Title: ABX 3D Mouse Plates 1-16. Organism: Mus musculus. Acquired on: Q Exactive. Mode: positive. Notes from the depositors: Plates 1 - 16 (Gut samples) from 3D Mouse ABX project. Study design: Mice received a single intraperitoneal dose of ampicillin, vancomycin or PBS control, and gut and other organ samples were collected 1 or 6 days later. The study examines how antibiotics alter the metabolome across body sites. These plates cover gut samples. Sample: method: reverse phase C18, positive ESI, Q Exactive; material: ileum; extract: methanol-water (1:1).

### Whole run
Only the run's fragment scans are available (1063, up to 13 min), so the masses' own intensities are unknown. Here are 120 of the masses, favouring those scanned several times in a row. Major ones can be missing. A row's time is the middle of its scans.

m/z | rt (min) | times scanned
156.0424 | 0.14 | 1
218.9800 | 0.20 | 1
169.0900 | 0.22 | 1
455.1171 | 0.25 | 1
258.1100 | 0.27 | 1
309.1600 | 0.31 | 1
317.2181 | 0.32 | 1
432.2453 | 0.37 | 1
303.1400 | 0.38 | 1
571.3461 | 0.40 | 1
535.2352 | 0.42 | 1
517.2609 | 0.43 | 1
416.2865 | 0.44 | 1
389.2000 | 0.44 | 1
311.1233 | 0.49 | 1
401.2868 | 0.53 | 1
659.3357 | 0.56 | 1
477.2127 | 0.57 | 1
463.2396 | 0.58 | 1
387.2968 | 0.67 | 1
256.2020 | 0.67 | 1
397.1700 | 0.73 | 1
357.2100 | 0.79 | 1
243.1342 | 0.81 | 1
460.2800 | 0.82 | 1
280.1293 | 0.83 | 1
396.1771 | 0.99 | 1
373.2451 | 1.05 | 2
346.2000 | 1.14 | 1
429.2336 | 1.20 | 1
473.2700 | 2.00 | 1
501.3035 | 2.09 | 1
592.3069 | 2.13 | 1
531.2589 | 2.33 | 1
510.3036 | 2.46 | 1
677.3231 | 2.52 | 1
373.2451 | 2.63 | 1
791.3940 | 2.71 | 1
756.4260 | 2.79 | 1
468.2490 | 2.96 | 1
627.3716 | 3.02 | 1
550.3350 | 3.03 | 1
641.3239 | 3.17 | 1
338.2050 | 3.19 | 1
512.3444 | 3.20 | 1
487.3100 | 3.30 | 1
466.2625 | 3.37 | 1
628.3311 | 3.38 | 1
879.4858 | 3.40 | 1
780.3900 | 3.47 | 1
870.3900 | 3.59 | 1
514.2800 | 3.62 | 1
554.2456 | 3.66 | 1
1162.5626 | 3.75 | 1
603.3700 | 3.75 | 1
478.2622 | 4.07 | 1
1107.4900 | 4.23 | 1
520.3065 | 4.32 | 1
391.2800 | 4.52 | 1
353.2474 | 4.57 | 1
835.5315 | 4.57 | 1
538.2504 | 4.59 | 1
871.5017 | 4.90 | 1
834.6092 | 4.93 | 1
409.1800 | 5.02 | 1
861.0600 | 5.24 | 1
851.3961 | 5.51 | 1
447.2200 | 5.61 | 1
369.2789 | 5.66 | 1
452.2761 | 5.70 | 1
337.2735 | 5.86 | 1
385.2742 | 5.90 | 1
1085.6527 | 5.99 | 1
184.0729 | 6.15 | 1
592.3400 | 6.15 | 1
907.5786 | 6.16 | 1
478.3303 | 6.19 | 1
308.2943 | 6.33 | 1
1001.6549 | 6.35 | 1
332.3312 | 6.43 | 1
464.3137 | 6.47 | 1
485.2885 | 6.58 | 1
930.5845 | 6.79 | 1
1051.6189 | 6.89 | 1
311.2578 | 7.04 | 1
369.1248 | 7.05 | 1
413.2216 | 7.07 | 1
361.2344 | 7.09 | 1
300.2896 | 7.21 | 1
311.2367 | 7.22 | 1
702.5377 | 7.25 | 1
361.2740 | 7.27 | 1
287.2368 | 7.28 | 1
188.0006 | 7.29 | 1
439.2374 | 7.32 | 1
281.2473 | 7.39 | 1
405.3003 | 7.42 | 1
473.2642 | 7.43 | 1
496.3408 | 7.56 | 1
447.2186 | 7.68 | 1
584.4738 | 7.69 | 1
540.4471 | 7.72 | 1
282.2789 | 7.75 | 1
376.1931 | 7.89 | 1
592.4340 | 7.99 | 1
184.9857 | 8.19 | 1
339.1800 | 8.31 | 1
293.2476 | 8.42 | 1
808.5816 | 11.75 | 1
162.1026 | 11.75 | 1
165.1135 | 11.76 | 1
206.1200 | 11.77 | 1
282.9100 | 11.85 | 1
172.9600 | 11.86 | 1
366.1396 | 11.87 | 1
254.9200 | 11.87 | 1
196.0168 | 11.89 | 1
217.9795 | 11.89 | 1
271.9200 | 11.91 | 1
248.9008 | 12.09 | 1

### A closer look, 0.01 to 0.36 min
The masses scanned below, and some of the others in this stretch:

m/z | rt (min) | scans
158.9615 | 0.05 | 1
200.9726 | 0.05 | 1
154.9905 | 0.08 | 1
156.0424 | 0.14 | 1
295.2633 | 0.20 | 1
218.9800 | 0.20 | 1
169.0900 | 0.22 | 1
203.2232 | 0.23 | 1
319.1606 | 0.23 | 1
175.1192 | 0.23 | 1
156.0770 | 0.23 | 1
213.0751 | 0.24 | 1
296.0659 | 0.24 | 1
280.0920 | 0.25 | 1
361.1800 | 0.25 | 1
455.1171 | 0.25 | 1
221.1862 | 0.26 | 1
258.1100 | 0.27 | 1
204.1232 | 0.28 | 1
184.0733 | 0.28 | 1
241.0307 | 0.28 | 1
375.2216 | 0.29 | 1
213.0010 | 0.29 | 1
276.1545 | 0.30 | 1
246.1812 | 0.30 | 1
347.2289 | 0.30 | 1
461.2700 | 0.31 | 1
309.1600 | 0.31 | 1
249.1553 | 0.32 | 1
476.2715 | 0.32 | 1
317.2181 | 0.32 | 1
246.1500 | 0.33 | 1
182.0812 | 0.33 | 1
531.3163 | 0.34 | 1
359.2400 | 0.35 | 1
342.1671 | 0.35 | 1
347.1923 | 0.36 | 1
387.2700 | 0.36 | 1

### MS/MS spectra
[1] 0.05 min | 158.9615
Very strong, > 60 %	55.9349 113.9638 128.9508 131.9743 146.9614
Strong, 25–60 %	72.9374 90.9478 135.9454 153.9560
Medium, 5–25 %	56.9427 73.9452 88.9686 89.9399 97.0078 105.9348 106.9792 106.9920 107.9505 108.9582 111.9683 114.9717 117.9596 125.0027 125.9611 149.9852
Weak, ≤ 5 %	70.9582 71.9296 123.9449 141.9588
Likely salt cluster ion. Estimated probability 0.80.

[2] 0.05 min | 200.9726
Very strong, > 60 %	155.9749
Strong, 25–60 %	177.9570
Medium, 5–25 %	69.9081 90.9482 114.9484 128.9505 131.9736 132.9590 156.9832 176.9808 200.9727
Likely inorganic or metal-containing ion. Estimated probability 0.80.

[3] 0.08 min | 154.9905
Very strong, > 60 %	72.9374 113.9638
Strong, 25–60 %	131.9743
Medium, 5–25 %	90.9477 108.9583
Likely inorganic or metal-containing ion. Estimated probability 0.80.

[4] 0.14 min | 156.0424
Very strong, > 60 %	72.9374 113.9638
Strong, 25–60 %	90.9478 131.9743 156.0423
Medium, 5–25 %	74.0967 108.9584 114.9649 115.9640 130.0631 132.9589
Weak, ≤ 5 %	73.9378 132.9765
Likely inorganic or metal-containing ion. A better scan would help confirm this. Estimated probability 0.77.

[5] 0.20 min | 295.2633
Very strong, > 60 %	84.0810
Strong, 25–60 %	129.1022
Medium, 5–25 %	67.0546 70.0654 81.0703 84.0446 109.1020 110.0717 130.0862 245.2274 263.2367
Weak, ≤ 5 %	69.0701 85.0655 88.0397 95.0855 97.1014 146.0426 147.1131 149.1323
Fragments with one fitting formula: 109.1020 C8H13+, 84.0810 C5H10N+, 84.0446 C4H6NO+, 81.0703 C6H9+, 70.0654 C4H8N+, 67.0546 C5H7+.

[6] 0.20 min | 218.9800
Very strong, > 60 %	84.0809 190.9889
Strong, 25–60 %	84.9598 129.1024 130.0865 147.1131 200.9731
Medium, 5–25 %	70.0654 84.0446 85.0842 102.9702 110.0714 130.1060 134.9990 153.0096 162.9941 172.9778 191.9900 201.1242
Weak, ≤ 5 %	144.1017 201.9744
Likely inorganic or metal-containing ion. A better scan would help confirm this. Estimated probability 0.78.

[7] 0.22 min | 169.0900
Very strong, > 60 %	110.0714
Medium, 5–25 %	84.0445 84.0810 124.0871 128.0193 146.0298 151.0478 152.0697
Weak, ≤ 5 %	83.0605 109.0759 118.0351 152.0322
No annotation.

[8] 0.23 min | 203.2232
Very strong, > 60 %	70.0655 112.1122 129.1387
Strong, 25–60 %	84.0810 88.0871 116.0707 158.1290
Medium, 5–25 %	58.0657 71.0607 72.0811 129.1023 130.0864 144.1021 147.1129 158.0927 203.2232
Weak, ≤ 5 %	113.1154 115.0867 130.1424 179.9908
Likely Spermine, NCCCNCCCCNCCCN (C10H26N4, [M+H]+). Estimated probability 0.84.
Peak assignments: 58.0657: C3H8N+; 70.0655: C4H8N+; 71.0607: C3H7N2+; 72.0811: C4H10N+; 84.0810: C5H10N+; 88.0871: C3H10N3+; 129.1387: C7H17N2+; 203.2232: precursor
Structure candidates for C10H26N4 [M+H]+, most likely first: Spermine, NCCCNCCCCNCCCN (0.84); none of these (0.16)

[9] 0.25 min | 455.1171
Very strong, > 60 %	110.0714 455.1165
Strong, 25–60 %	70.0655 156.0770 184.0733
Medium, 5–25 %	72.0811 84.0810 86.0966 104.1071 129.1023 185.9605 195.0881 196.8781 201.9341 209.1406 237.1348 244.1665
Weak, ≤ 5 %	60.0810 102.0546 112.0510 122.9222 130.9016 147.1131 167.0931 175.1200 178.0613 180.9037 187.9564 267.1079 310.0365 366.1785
Candidate ion formulas, none certain: C14H24N4O11P+ 0.53. If right, neutral C14H23N4O11P, [M+H]+. If C14H24N4O11P+: assigned product ions: 267.1079 C10H19O8+, 244.1665 C11H22N3O3+, 237.1348 C11H17N4O2+, 195.0881 C8H11N4O2+, 184.0733 C5H15NO4P+, 175.1200 C6H15N4O2+, 167.0931 C7H11N4O+, 156.0770 C6H10N3O2+, 147.1131 C6H15N2O2+, 129.1023 C6H13N2O+, 112.0510 C4H6N3O+, 110.0714 C5H8N3+, 104.1071 C5H14NO+, 102.0546 C4H8NO2+, 86.0966 C5H12N+, 84.0810 C5H10N+, 72.0811 C4H10N+, 70.0655 C4H8N+.

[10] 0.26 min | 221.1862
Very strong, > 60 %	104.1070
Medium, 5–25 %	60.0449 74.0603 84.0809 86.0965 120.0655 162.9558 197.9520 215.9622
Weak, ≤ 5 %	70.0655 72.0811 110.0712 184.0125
Fragments with one fitting formula: 120.0655 C4H10NO3+, 104.1070 C5H14NO+, 86.0965 C5H12N+, 74.0603 C3H8NO+, 60.0449 C2H6NO+. Candidate ion formulas, none certain: C10H25N2O3+ 0.31.

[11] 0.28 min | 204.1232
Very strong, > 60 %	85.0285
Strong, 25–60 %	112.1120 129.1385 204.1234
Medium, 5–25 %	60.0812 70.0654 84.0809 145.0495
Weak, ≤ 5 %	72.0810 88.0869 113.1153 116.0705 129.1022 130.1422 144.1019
[M]+ of C9H18NO4; a weak lead is Acetylcarnitine, CC(=O)OC(CC(=O)O)C[N+](C)(C)C or something close to it. Estimated probability 0.69.
Peak assignments: 60.0812: C3H10N+; 70.0654: C4H8N+; 84.0809: C5H10N+; 85.0285: C4H5O2+; 112.1120: C7H14N+; 116.0705: C5H10NO2+; 145.0495: C6H9O4+; 204.1234: precursor

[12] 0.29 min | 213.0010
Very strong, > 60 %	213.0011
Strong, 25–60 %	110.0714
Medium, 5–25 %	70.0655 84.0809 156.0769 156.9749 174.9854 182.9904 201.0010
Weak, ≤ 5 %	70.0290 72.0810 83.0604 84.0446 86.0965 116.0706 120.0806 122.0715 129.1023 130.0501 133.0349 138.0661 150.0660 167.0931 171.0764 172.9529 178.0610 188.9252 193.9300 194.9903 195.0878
Neutral losses: CH2O to 182.9904.

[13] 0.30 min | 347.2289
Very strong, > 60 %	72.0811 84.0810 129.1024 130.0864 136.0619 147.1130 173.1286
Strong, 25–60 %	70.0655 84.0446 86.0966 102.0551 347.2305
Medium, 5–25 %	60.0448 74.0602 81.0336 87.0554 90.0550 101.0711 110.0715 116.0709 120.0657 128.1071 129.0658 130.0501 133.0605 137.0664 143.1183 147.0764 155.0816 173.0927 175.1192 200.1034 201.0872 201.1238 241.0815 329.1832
Ion C15H31N4O5+, likely [M+H]+ of C15H30N4O5; structure open. Estimated probability 0.98. Likely class: Polypeptides.
Peak assignments: 60.0448: C2H6NO+; 70.0655: C4H8N+; 72.0811: C4H10N+; 74.0602: C3H8NO+; 81.0336: C5H5O+; 84.0446: C4H6NO+; 84.0810: C5H10N+; 86.0966: C5H12N+; 87.0554: C3H7N2O+; 90.0550: C3H8NO2+; 101.0711: C4H9N2O+; 102.0551: C4H8NO2+; 110.0715: C5H8N3+; 116.0709: C5H10NO2+; 120.0657: C4H10NO3+; 128.1071: C7H14NO+; 129.0658: C5H9N2O2+; 129.1024: C6H13N2O+; 130.0501: C5H8NO3+; 130.0864: C6H12NO2+; 133.0605: C4H9N2O3+; 143.1183: C7H15N2O+; 147.0764: C5H11N2O3+; 147.1130: C6H15N2O2+; 155.0816: C7H11N2O2+; 173.0927: C7H13N2O3+; 173.1286: C8H17N2O2+; 175.1192: C6H15N4O2+; 200.1034: C8H14N3O3+; 201.0872: C8H13N2O4+; 201.1238: C9H17N2O3+; 347.2305: precursor
Structure candidates for C15H30N4O5 [M+H]+, most likely first: isoleucylseryllysine, CCC(C)C(N)C(=O)NC(CO)C(=O)NC(CCCCN)C(=O)O (0.13); Leu-Ser-Lys, CC(C)CC(N)C(=O)NC(CO)C(=O)NC(CCCCN)C(=O)O (0.09); serylisoleucyllysine, CCC(C)C(NC(=O)C(N)CO)C(=O)NC(CCCCN)C(=O)O (0.06); serylleucyllysine, CC(C)CC(NC(=O)C(N)CO)C(=O)NC(CCCCN)C(=O)O (0.05); none of these (0.67)

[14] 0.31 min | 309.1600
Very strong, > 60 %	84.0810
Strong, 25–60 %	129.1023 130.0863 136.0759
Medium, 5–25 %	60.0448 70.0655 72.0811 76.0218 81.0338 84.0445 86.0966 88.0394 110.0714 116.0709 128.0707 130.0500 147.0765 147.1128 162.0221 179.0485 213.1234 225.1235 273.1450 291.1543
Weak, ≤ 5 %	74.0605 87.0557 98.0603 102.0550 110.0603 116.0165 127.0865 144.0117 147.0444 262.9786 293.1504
Candidate ion formulas, none certain: C19H21N2O2+ 0.65. If right, neutral C19H20N2O2, [M+H]+. If C19H21N2O2+: peaks explained: 179.0485 C13H7O+, 136.0759 C8H10NO+, 130.0863 C6H12NO2+, 129.1023 C6H13N2O+, 128.0707 C6H10NO2+, 116.0709 C5H10NO2+, 110.0603 C6H8NO+, 98.0603 C5H8NO+, 88.0394 C3H6NO2+, 86.0966 C5H12N+, 84.0810 C5H10N+, 84.0445 C4H6NO+, 81.0338 C5H5O+, 74.0605 C3H8NO+, 72.0811 C4H10N+, 70.0655 C4H8N+, 60.0448 C2H6NO+.

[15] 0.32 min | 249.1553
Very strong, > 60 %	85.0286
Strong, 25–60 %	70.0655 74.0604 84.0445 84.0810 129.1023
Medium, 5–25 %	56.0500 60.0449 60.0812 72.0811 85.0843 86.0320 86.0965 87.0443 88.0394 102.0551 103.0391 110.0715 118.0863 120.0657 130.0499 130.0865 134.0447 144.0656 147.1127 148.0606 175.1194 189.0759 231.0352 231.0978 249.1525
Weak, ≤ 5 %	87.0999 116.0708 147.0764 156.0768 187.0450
Fragments with one fitting formula: 148.0606 C5H10NO4+, 147.1127 C6H15N2O2+, 144.0656 C6H10NO3+, 130.0865 C6H12NO2+, 130.0499 C5H8NO3+, 129.1023 C6H13N2O+, 120.0657 C4H10NO3+, 118.0863 C5H12NO2+, 102.0551 C4H8NO2+, 88.0394 C3H6NO2+, 86.0965 C5H12N+, 84.0810 C5H10N+, 84.0445 C4H6NO+, 74.0604 C3H8NO+, 72.0811 C4H10N+, 70.0655 C4H8N+, 60.0812 C3H10N+, 60.0449 C2H6NO+, 56.0500 C3H6N+. Candidate ion formulas, none certain: C9H21N4O4+ 0.23.

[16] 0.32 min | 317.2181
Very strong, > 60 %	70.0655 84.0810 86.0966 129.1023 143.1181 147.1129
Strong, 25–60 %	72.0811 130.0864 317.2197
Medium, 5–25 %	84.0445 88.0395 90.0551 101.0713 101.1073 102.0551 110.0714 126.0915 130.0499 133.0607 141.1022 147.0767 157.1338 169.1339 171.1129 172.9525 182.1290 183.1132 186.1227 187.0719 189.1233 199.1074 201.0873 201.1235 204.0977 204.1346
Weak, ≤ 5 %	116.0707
Ion C14H29N4O4+, likely [M+H]+ of C14H28N4O4; structure open. Estimated probability 0.99.
Peak assignments: 70.0655: C4H8N+; 72.0811: C4H10N+; 84.0445: C4H6NO+; 84.0810: C5H10N+; 86.0966: C5H12N+; 88.0395: C3H6NO2+; 90.0551: C3H8NO2+; 101.0713: C4H9N2O+; 101.1073: C5H13N2+; 102.0551: C4H8NO2+; 110.0714: C5H8N3+; 116.0707: C5H10NO2+; 126.0915: C7H12NO+; 129.1023: C6H13N2O+; 130.0499: C5H8NO3+; 130.0864: C6H12NO2+; 133.0607: C4H9N2O3+; 141.1022: C7H13N2O+; 143.1181: C7H15N2O+; 147.0767: C5H11N2O3+; 147.1129: C6H15N2O2+; 157.1338: C8H17N2O+; 169.1339: C9H17N2O+; 171.1129: C8H15N2O2+; 182.1290: C9H16N3O+; 183.1132: C9H15N2O2+; 187.0719: C7H11N2O4+; 189.1233: C8H17N2O3+; 199.1074: C9H15N2O3+; 201.0873: C8H13N2O4+; 201.1235: C9H17N2O3+; 204.0977: C7H14N3O4+; 204.1346: C8H18N3O3+; 317.2197: precursor
Structure candidates for C14H28N4O4 [M+H]+, most likely first: leucylglycyllysine, CC(C)CC(N)C(=O)NCC(=O)NC(CCCCN)C(=O)O (0.09); isoleucylglycyllysine, CCC(C)C(N)C(=O)NCC(=O)NC(CCCCN)C(=O)O (0.07); glycylisoleucyllysine, CCC(C)C(NC(=O)CN)C(=O)NC(CCCCN)C(=O)O (0.04); none of these (0.80)

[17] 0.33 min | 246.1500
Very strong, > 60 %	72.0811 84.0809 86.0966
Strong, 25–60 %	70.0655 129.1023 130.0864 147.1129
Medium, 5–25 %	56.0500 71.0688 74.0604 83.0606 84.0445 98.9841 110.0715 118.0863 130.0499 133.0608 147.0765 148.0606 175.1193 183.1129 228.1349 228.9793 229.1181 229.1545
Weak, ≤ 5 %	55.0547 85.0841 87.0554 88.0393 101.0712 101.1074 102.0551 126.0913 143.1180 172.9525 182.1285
Fragments with one fitting formula: 110.0715 C5H8N3+, 86.0966 C5H12N+, 84.0809 C5H10N+, 84.0445 C4H6NO+, 83.0606 C4H7N2+, 74.0604 C3H8NO+, 72.0811 C4H10N+, 70.0655 C4H8N+, 56.0500 C3H6N+.

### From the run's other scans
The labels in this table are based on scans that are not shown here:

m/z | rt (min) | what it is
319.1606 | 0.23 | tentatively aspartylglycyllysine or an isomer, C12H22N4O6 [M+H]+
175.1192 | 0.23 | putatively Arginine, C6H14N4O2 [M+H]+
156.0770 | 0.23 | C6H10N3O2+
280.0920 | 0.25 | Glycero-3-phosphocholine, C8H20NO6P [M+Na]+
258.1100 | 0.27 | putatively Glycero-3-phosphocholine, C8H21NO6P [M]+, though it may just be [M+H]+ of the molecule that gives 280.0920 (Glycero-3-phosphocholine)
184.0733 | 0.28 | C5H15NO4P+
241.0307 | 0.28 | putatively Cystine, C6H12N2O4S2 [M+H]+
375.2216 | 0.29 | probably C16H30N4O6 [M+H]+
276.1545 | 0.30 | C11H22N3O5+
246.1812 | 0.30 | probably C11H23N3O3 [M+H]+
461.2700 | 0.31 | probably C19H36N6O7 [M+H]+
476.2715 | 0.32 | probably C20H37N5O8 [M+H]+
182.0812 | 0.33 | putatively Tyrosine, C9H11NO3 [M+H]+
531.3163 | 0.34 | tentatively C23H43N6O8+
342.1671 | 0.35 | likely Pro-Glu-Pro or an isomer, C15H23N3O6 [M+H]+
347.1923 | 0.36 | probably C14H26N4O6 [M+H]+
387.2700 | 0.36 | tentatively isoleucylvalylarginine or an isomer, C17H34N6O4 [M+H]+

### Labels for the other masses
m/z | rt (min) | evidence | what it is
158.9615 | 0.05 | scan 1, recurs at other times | probably a salt cluster ion (perhaps background, or a peak's tail)
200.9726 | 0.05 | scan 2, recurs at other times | probably an inorganic or metal-containing ion (perhaps background, or a peak's tail)
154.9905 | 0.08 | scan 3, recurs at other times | probably an inorganic or metal-containing ion (perhaps background, or a peak's tail)
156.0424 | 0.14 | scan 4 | probably an inorganic or metal-containing ion
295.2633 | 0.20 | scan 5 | unknown
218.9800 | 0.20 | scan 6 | probably an inorganic or metal-containing ion
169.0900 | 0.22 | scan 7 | unknown
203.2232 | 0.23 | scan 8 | likely Spermine, C10H26N4 [M+H]+
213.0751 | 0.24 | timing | probably [M+K]+ of the molecule that gives 175.1192 (putatively Arginine)
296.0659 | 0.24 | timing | probably [M+K]+ of the molecule that gives 280.0920 (Glycero-3-phosphocholine)
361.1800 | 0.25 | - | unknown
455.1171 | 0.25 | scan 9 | unknown
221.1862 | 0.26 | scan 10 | unknown
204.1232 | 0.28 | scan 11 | tentatively Acetylcarnitine or an isomer, C9H18NO4 [M]+
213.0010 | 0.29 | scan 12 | unknown
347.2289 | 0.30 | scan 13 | probably C15H30N4O5 [M+H]+
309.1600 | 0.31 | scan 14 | unknown
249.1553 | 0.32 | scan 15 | unknown
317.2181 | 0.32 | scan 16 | probably C14H28N4O4 [M+H]+
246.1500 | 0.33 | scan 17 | unknown
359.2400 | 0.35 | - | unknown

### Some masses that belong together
- At 0.23 min, 2 masses probably come from one molecule, putatively Arginine (C6H14N4O2): 175.1192 [M+H]+ and 213.0751 [M+K]+.
- At 0.25 min, 2 masses probably come from one molecule, Glycero-3-phosphocholine (C8H20NO6P): 280.0920 [M+Na]+ and 296.0659 [M+K]+.